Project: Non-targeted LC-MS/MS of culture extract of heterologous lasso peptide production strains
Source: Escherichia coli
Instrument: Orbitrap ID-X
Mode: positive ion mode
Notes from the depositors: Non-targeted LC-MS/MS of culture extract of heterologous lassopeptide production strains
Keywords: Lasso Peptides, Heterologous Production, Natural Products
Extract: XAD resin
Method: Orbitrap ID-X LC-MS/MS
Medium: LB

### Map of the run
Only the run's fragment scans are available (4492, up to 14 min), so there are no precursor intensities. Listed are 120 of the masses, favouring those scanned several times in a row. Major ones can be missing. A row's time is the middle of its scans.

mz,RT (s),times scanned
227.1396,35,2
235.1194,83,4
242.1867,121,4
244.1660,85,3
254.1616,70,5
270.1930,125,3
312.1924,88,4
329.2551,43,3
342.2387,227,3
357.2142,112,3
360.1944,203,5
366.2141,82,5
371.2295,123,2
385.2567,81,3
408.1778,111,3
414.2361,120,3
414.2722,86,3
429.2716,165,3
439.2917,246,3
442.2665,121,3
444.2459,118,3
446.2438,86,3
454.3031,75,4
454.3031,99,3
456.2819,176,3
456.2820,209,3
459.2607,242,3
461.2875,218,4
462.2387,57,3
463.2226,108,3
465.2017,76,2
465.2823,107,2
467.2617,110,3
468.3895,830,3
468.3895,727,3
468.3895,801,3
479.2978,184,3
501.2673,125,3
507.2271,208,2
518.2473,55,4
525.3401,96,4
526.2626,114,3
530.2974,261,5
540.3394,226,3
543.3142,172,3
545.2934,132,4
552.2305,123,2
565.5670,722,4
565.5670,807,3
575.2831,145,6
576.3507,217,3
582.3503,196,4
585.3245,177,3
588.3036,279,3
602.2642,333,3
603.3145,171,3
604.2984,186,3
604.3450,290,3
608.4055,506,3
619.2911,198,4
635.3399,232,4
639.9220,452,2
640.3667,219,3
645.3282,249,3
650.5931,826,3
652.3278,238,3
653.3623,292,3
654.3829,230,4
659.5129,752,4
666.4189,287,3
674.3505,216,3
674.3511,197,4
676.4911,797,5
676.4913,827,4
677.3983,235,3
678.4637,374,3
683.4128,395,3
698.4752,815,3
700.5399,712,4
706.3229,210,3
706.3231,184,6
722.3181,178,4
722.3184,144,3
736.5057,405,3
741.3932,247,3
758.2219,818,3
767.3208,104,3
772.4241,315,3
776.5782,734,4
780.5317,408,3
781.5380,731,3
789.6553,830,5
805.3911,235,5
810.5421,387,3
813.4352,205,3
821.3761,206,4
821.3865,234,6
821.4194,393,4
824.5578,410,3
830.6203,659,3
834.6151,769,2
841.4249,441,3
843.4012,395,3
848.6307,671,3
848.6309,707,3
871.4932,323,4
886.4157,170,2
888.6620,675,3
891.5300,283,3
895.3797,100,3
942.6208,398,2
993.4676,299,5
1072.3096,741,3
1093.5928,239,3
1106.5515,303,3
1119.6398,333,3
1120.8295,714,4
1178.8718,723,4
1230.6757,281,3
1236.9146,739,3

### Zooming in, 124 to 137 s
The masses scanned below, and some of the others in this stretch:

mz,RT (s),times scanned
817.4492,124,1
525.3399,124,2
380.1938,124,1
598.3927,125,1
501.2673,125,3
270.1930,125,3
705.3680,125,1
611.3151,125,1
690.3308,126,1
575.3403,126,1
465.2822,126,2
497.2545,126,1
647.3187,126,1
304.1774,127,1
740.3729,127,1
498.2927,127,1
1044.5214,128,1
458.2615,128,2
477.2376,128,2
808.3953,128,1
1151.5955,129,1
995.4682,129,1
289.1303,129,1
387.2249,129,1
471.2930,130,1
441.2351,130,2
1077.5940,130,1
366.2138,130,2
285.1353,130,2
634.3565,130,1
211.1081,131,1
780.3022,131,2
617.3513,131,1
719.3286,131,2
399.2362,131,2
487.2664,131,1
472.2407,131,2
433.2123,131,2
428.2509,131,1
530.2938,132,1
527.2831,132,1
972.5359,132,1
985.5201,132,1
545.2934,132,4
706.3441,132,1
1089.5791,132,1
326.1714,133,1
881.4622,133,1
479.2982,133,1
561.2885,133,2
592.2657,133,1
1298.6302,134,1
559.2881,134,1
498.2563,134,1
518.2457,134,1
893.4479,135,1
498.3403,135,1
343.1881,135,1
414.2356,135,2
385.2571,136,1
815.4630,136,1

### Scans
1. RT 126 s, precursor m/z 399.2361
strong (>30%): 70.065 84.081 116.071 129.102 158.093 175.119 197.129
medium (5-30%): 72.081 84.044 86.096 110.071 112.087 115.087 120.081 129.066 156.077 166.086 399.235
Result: Formula C17H30N6O5, ion [M+H]+. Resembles Pyroglutamylisoleucylarginine (CCC(C)C(NC(=O)C1CCC(=O)N1)C(=O)NC(CCCN=C(N)N)C(=O)O) but not peak for peak; possibly an isomer. (Organic Polymers > Polypeptides).
Peak formulas, by exact mass:
  399.235 C17H31N6O5+ precursor
  197.129 C10H17N2O2+
  175.119 C6H15N4O2+
  158.093 C6H12N3O2+
  129.066 C5H9N2O2+
  116.071 C5H10NO2+
  115.087 C5H11N2O+
  112.087 C5H10N3+
  110.071 C5H8N3+
  86.096 C5H12N+
  84.081 C5H10N+
  84.044 C4H6NO+
  72.081 C4H10N+
  70.065 C4H8N+

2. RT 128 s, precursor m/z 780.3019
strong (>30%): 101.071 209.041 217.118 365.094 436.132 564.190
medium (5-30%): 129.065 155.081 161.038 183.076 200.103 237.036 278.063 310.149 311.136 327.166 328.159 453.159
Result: Fragments with one fitting formula: 129.065 C5H9N2O2+, 101.071 C4H9N2O+. Formula: undetermined. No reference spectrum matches.

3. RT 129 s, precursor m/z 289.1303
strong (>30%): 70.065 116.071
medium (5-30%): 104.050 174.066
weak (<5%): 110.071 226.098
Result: C14H17N4O3+ fits the precursor's mass; [M+H]+ of C14H16N4O3. Structure not assigned.
Peak formulas, by exact mass:
  226.098 C13H12N3O+ (loss of CH5NO2)
  174.066 C9H8N3O+ (loss of C5H9NO2)
  116.071 C5H10NO2+ (loss of C9H7N3O)
  104.050 C7H6N+ (loss of C7H11N3O3)
  70.065 C4H8N+

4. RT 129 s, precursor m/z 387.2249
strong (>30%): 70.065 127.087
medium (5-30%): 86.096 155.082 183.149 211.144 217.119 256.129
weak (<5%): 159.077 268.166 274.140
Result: Ion C17H31N4O6+, likely [M+H]+ of C17H30N4O6; structure open. Confidence 0.98. Class: Polypeptides.
Peak formulas, by exact mass:
  274.140 C11H20N3O5+ (loss of C6H11NO)
  256.129 C11H18N3O4+ (loss of C6H13NO2)
  217.119 C9H17N2O4+ (loss of C8H14N2O2)
  211.144 C11H19N2O2+ (loss of C6H12N2O4)
  183.149 C10H19N2O+
  159.077 C6H11N2O3+
  155.082 C7H11N2O2+
  127.087 C6H11N2O+
  86.096 C5H12N+
  70.065 C4H8N+
Structure candidates for C17H30N4O6 [M+H]+, most likely first:
  CCC(C)C(NC(=O)C1CCCN1C(=O)CN)C(=O)NC(C(=O)O)C(C)O (in silico): 0.12
  something else: 0.88

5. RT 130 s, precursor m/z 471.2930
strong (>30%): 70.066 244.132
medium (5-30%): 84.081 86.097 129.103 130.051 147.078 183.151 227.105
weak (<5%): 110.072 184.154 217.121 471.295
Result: Ion formula C21H39N6O6+; adduct and structure open. Confidence 1.00. Class: Carboxylic acids and derivatives.
Peak formulas, by exact mass:
  471.295 C21H39N6O6+ precursor
  244.132 C13H16N4O+•
  110.072 C5H8N3+
  86.097 C5H12N+
  84.081 C5H10N+
  70.066 C4H8N+

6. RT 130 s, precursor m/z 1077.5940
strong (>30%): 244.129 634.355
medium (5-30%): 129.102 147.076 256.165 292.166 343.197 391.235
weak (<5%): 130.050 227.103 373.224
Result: Fragments with one fitting formula: 147.076 C5H11N2O3+, 129.102 C6H13N2O+. Formula: undetermined. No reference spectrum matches.

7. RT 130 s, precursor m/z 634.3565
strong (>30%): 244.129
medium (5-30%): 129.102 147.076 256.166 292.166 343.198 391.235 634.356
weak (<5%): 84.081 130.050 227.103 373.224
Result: Ion C30H48N7O8+, likely [M+H]+ of C30H47N7O8; structure open. Confidence 0.99. Class: Carboxylic acids and derivatives.
Peak formulas, by exact mass:
  634.356 C30H48N7O8+ precursor
  373.224 C20H29N4O3+
  343.198 C15H27N4O5+
  292.166 C15H22N3O3+
  256.166 C12H22N3O3+
  244.129 C10H18N3O4+
  227.103 C10H15N2O4+
  147.076 C5H11N2O3+
  130.050 C5H8NO3+
  129.102 C6H13N2O+
  84.081 C5H10N+
Structure candidates for C30H47N7O8 [M+H]+, most likely first:
  CC(C)C(NC(=O)C(CCCCN)NC(=O)C(N)Cc1ccc(O)cc1)C(=O)N1CCCC1C(=O)NC(CCC(N)=O)C(=O)O (in silico): 0.21
  CC(C)C(NC(=O)C(Cc1ccc(O)cc1)NC(=O)C(N)CCCCN)C(=O)N1CCCC1C(=O)NC(CCC(N)=O)C(=O)O (in silico): 0.04
  something else: 0.75

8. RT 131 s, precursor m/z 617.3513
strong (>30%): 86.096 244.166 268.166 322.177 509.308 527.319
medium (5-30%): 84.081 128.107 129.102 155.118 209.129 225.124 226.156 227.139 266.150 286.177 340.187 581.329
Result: Mass differences fit 2 H2O to 581.329. Tentative formulas, best first: C27H49N6O10+, score 0.57. Top candidate: [M+H]+ of C27H48N6O10. Assuming C27H49N6O10+: assigned ions: 581.329 C27H45N6O8+, 527.319 C24H43N6O7+, 340.187 C16H26N3O5+, 322.177 C16H24N3O4+, 286.177 C13H24N3O4+, 268.166 C13H22N3O3+, 266.150 C13H20N3O3+, 244.166 C11H22N3O3+, 227.139 C11H19N2O3+, 226.156 C11H20N3O2+, 225.124 C11H17N2O3+, 209.129 C11H17N2O2+, 155.118 C8H15N2O+, 129.102 C6H13N2O+, 128.107 C7H14NO+, 86.096 C5H12N+, 84.081 C5H10N+. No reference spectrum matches.

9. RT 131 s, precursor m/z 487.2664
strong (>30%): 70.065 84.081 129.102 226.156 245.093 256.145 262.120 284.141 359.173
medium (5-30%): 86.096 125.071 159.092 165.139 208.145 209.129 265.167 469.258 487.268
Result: Ion C24H35N6O5+, likely [M+H]+ of C24H34N6O5; structure open. Confidence 0.81. Class: Polypeptides.
Peak formulas, by exact mass:
  487.268 C24H35N6O5+ precursor
  469.258 C24H33N6O4+ (loss of H2O)
  284.141 C18H20O3+•
  262.120 C13H16N3O3+
  256.145 C15H18N3O+
  245.093 C13H13N2O3+
  226.156 C11H20N3O2+
  209.129 C11H17N2O2+
  208.145 C11H18N3O+
  165.139 C10H17N2+
  159.092 C10H11N2+
  129.102 C6H13N2O+
  125.071 C6H9N2O+
  86.096 C5H12N+
  84.081 C5H10N+
  70.065 C4H8N+

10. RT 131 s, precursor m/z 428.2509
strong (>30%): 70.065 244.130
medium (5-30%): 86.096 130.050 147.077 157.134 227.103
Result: Ion C19H34N5O6+, likely [M+H]+ of C19H33N5O6; structure open. Confidence 1.00. Class: Polypeptides.
Peak formulas, by exact mass:
  244.130 C10H18N3O4+ (loss of C9H16N2O2)
  227.103 C10H15N2O4+
  157.134 C8H17N2O+
  147.077 C5H11N2O3+
  130.050 C5H8NO3+
  86.096 C5H12N+
  70.065 C4H8N+
Structure candidates for C19H33N5O6 [M+H]+, most likely first:
  CCC(C)C(NC(=O)C(C)N)C(=O)N1CCCC1C(=O)NC(CCC(N)=O)C(=O)O (in silico): 0.10
  CC(C)CC(NC(=O)C(C)N)C(=O)N1CCCC1C(=O)NC(CCC(N)=O)C(=O)O (in silico): 0.07
  something else: 0.83

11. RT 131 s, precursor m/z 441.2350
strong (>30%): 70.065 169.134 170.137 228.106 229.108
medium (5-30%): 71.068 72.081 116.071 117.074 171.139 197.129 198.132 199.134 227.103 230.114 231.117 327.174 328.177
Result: Ion C20H33N4O7+, likely [M+H]+ of C20H32N4O7; structure open. Confidence 0.99.
Peak formulas, by exact mass:
  328.177 C16H26NO6+ (loss of C4H7N3O)
  231.117 C18H15+
  230.114 C9H16N3O4+
  229.108 C12H13N4O+
  227.103 C10H15N2O4+
  197.129 C10H17N2O2+
  169.134 C9H17N2O+
  116.071 C5H10NO2+
  72.081 C4H10N+
  70.065 C4H8N+

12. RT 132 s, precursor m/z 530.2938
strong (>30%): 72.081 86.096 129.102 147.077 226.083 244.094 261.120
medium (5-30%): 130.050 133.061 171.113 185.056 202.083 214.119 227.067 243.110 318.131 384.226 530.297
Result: Tentatively CCC(C)C(N)C(=O)NCC(=O)NC(C(=O)NC(CC(N)=O)C(=O)NC(CCC(N)=O)C(=O)O)C(C)C or a related isomer (C22H39N7O8, [M+H]+). Confidence 0.51. Class: Polypeptides.
Peak formulas, by exact mass:
  530.297 C22H40N7O8+ precursor
  318.131 C14H22O8+•
  261.120 C9H17N4O5+
  243.110 C9H15N4O4+
  214.119 C9H16N3O3+
  171.113 C8H15N2O2+
  147.077 C5H11N2O3+
  133.061 C4H9N2O3+
  130.050 C5H8NO3+
  129.102 C6H13N2O+
  86.096 C5H12N+
  72.081 C4H10N+
Structure candidates for C22H39N7O8 [M+H]+, most likely first:
  CCC(C)C(N)C(=O)NCC(=O)NC(C(=O)NC(CC(N)=O)C(=O)NC(CCC(N)=O)C(=O)O)C(C)C: 0.11
  CC(C)CC(N)C(=O)NCC(=O)NC(C(=O)NC(CC(N)=O)C(=O)NC(CCC(N)=O)C(=O)O)C(C)C (in silico): 0.03
  something else: 0.86

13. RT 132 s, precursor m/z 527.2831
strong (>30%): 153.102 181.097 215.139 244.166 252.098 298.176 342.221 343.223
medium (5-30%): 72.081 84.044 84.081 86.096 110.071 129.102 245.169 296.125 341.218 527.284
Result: Best ion formula, uncertain: C23H39N6O8+. Confidence 0.56.
Peak formulas, by exact mass:
  527.284 C23H39N6O8+ precursor
  298.176 C14H24N3O4+
  296.125 C13H18N3O5+
  252.098 C11H14N3O4+
  244.166 C11H22N3O3+
  215.139 C10H19N2O3+
  181.097 C9H13N2O2+
  153.102 C8H13N2O+
  129.102 C6H13N2O+
  110.071 C5H8N3+
  86.096 C5H12N+
  84.081 C5H10N+
  84.044 C4H6NO+
  72.081 C4H10N+

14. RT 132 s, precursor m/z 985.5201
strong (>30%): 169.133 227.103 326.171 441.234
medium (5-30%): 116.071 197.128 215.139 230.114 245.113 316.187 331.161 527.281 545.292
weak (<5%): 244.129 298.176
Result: Fragments with one fitting formula: 169.133 C9H17N2O+, 116.071 C5H10NO2+. Formula: undetermined. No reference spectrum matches.

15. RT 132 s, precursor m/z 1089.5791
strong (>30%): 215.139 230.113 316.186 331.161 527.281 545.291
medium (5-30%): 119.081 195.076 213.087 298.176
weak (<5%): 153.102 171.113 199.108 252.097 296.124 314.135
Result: Ion formula C46H81N12O18+; adduct and structure open. Confidence 0.94. Class: Carboxylic acids and derivatives. This ion alone may not settle the call.
Peak formulas, by exact mass:
  316.186 C14H26N3O5+
  314.135 C13H20N3O6+
  298.176 C14H24N3O4+
  296.124 C13H18N3O5+
  230.113 C9H16N3O4+
  215.139 C10H19N2O3+
  213.087 C9H13N2O4+
  199.108 C9H15N2O3+
  195.076 C9H11N2O3+
  171.113 C8H15N2O2+
  119.081 C4H11N2O2+

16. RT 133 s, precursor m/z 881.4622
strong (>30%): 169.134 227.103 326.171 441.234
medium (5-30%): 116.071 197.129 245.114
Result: Elutes with scan 11, and the two masses fit one molecule, C20H32N4O7, as [M+H]+ there and [2M+H]+ here. That would make the ion C40H65N8O14+.
Peak formulas, by exact mass:
  227.103 C10H15N2O4+
  197.129 C10H17N2O2+
  169.134 C9H17N2O+
  116.071 C5H10NO2+

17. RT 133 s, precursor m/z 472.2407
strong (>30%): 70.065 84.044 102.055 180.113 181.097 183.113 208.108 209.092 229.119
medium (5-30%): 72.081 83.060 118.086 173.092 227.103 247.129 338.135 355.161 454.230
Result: Ion C20H34N5O8+, likely [M+H]+ of C20H33N5O8; structure open. Confidence 0.99.
Peak formulas, by exact mass:
  454.230 C20H32N5O7+ (loss of H2O)
  355.161 C15H23N4O6+ (loss of C5H11NO2)
  338.135 C15H20N3O6+ (loss of C5H14N2O2)
  247.129 C10H19N2O5+
  229.119 C10H17N2O4+
  227.103 C10H15N2O4+
  209.092 C10H13N2O3+
  208.108 C10H14N3O2+
  183.113 C9H15N2O2+
  181.097 C9H13N2O2+
  180.113 C9H14N3O+
  173.092 C7H13N2O3+
  118.086 C5H12NO2+
  102.055 C4H8NO2+
  84.044 C4H6NO+
  83.060 C4H7N2+
  72.081 C4H10N+
  70.065 C4H8N+
Structure candidates for C20H33N5O8 [M+H]+, most likely first:
  CC(C)C(NC(=O)C(CCC(=O)O)NC(=O)C1CCCN1C(=O)C(N)CCC(N)=O)C(=O)O (in silico): 0.12
  something else: 0.88

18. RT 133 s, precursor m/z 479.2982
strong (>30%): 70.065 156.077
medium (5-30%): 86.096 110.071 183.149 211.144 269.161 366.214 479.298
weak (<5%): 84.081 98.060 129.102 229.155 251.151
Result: Ion C23H39N6O5+, likely [M+H]+ of C23H38N6O5; structure open. Confidence 1.00. Class: Polypeptides.
Peak formulas, by exact mass:
  479.298 C23H39N6O5+ precursor
  366.214 C17H28N5O4+ (loss of C6H11NO)
  269.161 C12H21N4O3+
  211.144 C11H19N2O2+
  183.149 C10H19N2O+
  156.077 C6H10N3O2+
  129.102 C6H13N2O+
  110.071 C5H8N3+
  86.096 C5H12N+
  70.065 C4H8N+

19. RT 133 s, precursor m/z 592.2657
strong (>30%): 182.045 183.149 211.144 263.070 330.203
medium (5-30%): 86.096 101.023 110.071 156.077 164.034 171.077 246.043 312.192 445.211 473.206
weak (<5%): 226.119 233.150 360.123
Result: Fragments with one fitting formula: 171.077 C7H11N2O3+, 156.077 C6H10N3O2+, 110.071 C5H8N3+, 101.023 C4H5O3+, 86.096 C5H12N+. Tentative formulas, best first: C32H38N3O8+, score 0.13. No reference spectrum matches.

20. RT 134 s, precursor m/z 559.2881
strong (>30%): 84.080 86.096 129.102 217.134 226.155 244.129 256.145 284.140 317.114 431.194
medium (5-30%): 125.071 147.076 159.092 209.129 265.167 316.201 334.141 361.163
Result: Ion C27H39N6O7+, likely [M+H]+ of C27H38N6O7; structure open. Confidence 0.99. Class: Polypeptides.
Peak formulas, by exact mass:
  361.163 C16H21N6O4+ (loss of C11H18O3)
  317.114 C16H17N2O5+
  316.201 C18H26N3O2+
  284.140 C16H18N3O2+
  265.167 C13H21N4O2+
  256.145 C15H18N3O+
  244.129 C10H18N3O4+
  226.155 C11H20N3O2+
  217.134 C13H17N2O+
  209.129 C11H17N2O2+
  159.092 C10H11N2+
  147.076 C5H11N2O3+
  129.102 C6H13N2O+
  125.071 C6H9N2O+
  86.096 C5H12N+
  84.080 C5H10N+

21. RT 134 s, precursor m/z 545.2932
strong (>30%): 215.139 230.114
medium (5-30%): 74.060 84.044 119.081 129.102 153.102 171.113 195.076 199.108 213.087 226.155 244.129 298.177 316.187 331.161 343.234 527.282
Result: Ion C23H41N6O9+, likely [M+H]+ of C23H40N6O9; structure open. Confidence 0.96. Class: Carboxylic acids and derivatives.
Peak formulas, by exact mass:
  527.282 C23H39N6O8+ (loss of H2O)
  343.234 C16H31N4O4+
  331.161 C13H23N4O6+
  316.187 C14H26N3O5+
  298.177 C14H24N3O4+
  244.129 C10H18N3O4+
  230.114 C9H16N3O4+
  226.155 C11H20N3O2+
  215.139 C10H19N2O3+
  213.087 C9H13N2O4+
  199.108 C9H15N2O3+
  195.076 C9H11N2O3+
  171.113 C8H15N2O2+
  153.102 C8H13N2O+
  129.102 C6H13N2O+
  119.081 C4H11N2O2+
  84.044 C4H6NO+
  74.060 C3H8NO+
Structure candidates for C23H40N6O9 [M+H]+, most likely first:
  CC(C)C(NC(=O)C1CCCN1C(=O)C(NC(=O)C(CCC(N)=O)NC(=O)C(N)C(C)O)C(C)O)C(=O)O (in silico): 0.22
  something else: 0.78

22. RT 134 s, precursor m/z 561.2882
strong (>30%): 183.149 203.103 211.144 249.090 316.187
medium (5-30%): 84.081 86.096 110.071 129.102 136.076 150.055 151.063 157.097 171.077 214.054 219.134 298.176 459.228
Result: Ion C23H41N6O10+, likely [M+H]+ of C23H40N6O10; structure open. This scan alone may not settle the call. Confidence 0.91.
Peak formulas, by exact mass:
  316.187 C14H26N3O5+
  298.176 C14H24N3O4+
  249.090 C17H13O2+
  211.144 C11H19N2O2+
  203.103 C8H15N2O4+
  183.149 C10H19N2O+
  171.077 C7H11N2O3+
  157.097 C7H13N2O2+
  151.063 C8H9NO2+•
  150.055 C8H8NO2+
  136.076 C8H10NO+
  129.102 C6H13N2O+
  110.071 C5H8N3+
  86.096 C5H12N+
  84.081 C5H10N+

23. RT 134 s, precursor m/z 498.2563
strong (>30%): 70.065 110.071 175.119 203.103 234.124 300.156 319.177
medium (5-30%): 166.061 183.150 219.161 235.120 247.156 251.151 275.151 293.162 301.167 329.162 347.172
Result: Best ion formula, uncertain: C22H36N5O8+. This ion alone may not settle the call. Confidence 0.50.
Peak formulas, by exact mass:
  329.162 C19H23NO4+•
  251.151 C12H19N4O2+
  247.156 C13H19N4O+
  235.120 C11H15N4O2+
  234.124 C12H16N3O2+
  219.161 C12H19N4+
  203.103 C8H15N2O4+
  183.150 C10H19N2O+
  175.119 C6H15N4O2+
  166.061 C7H8N3O2+
  110.071 C5H8N3+
  70.065 C4H8N+

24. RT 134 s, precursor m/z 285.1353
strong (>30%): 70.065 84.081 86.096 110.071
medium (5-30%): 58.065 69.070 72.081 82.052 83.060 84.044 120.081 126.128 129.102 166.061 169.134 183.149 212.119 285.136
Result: Tentatively CYCLO(-HIS-PHE), O=C1NC(Cc2cnc[nH]2)C(=O)NC1Cc1ccccc1 or a related isomer (C15H16N4O2, [M+H]+). Confidence 0.61. Class: Carboxylic acids and derivatives.
Peak formulas, by exact mass:
  285.136 C15H17N4O2+ precursor
  212.119 C13H14N3+ (loss of C2H3NO2)
  166.061 C7H8N3O2+ (loss of C8H9N)
  120.081 C8H10N+ (loss of C7H7N3O2)
  110.071 C5H8N3+ (loss of C10H9NO2)
  86.096 C5H12N+ (loss of C10H5N3O2)
  84.081 C5H10N+
  84.044 C4H6NO+
  83.060 C4H7N2+
  72.081 C4H10N+
  70.065 C4H8N+
  69.070 C5H9+
  58.065 C3H8N+

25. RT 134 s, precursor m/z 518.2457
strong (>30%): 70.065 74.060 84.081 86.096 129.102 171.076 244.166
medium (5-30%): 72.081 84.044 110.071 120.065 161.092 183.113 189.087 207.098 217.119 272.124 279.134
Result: Ion C21H36N5O10+, likely [M+H]+ of C21H35N5O10; structure open. This scan alone may not settle the call. Confidence 0.85.
Peak formulas, by exact mass:
  279.134 C14H19N2O4+
  272.124 C11H18N3O5+
  244.166 C11H22N3O3+
  217.119 C9H17N2O4+
  207.098 C7H15N2O5+
  189.087 C7H13N2O4+
  183.113 C9H15N2O2+
  171.076 C7H11N2O3+
  161.092 C6H13N2O3+
  129.102 C6H13N2O+
  120.065 C4H10NO3+
  110.071 C5H8N3+
  86.096 C5H12N+
  84.081 C5H10N+
  84.044 C4H6NO+
  74.060 C3H8NO+
  72.081 C4H10N+
  70.065 C4H8N+
Structure candidates for C21H35N5O10 [M+H]+, most likely first:
  CC(C)C(NC(=O)C1CCC(=O)N1)C(=O)NC(C(=O)NC(CO)C(=O)NC(C(=O)O)C(C)O)C(C)O (in silico): 0.16
  something else: 0.84

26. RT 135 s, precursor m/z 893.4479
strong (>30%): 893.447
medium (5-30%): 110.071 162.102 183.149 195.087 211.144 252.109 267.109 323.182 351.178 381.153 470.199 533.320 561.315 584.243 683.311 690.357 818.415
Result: Best ion formula, uncertain: C38H69N8O12S2+. This ion alone may not settle the call. Confidence 0.57.
Peak formulas, by exact mass:
  893.447 C38H69N8O12S2+ precursor
  818.415 C36H64N7O10S2+ (loss of C2H5NO2)
  183.149 C10H19N2O+
  162.102 C9H12N3+
  110.071 C5H8N3+

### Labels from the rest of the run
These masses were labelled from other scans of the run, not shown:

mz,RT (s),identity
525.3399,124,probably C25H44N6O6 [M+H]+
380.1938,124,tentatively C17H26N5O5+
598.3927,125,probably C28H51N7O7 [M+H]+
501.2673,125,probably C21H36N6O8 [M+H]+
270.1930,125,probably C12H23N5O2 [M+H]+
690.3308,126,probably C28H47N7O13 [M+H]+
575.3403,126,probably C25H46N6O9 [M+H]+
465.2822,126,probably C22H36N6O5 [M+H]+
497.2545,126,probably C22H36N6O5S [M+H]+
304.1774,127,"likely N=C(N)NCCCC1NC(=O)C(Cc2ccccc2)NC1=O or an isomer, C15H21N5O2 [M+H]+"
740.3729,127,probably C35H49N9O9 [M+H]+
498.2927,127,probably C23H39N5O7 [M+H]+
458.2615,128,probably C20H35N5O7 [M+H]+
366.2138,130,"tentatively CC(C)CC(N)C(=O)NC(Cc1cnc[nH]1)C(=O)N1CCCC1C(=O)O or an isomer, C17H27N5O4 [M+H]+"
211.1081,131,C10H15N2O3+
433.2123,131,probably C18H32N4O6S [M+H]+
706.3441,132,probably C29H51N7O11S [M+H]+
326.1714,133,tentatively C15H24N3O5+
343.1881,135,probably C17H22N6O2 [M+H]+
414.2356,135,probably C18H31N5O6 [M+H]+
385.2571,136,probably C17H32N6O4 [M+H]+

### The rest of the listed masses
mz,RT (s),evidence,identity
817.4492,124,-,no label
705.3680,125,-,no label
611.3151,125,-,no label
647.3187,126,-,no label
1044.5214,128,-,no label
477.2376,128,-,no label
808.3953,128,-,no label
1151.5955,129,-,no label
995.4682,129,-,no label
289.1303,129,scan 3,probably C14H16N4O3 [M+H]+
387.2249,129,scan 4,probably C17H30N4O6 [M+H]+
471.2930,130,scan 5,C21H39N6O6+
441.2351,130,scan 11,probably C20H32N4O7 [M+H]+
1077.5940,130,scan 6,no label
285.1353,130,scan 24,"tentatively CYCLO(-HIS-PHE) or an isomer, C15H16N4O2 [M+H]+"
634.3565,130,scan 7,probably C30H47N7O8 [M+H]+
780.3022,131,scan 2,no label
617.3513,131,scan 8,no label
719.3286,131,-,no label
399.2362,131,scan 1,"tentatively Pyroglutamylisoleucylarginine or an isomer, C17H30N6O5 [M+H]+"
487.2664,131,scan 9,probably C24H34N6O5 [M+H]+
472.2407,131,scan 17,probably C20H33N5O8 [M+H]+
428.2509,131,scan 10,probably C19H33N5O6 [M+H]+
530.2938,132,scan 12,"tentatively CCC(C)C(N)C(=O)NCC(=O)NC(C(=O)NC(CC(N)=O)C(=O)NC(CCC(N)=O)C(=O)O)C(C)C or an isomer, C22H39N7O8 [M+H]+"
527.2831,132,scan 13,tentatively C23H39N6O8+
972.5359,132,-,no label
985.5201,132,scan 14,no label
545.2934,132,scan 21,probably C23H40N6O9 [M+H]+
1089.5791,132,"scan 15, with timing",probably [2M+H]+ of the molecule that gives 545.2934 (C23H40N6O9)
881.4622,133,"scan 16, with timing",probably [2M+H]+ of the molecule that gives 441.2351 (C20H32N4O7)
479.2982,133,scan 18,probably C23H38N6O5 [M+H]+
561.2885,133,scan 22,probably C23H40N6O10 [M+H]+
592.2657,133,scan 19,no label
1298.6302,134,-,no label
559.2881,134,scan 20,probably C27H38N6O7 [M+H]+
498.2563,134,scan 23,tentatively C22H36N5O8+
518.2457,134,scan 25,probably C21H35N5O10 [M+H]+
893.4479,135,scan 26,tentatively C38H69N8O12S2+
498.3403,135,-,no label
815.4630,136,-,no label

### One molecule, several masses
- At 130 s, 2 masses probably come from one molecule, C20H32N4O7: 441.2351 [M+H]+ and 881.4622 [2M+H]+.
- At 132 s, 2 masses probably come from one molecule, C23H40N6O9: 545.2934 [M+H]+ and 1089.5791 [2M+H]+.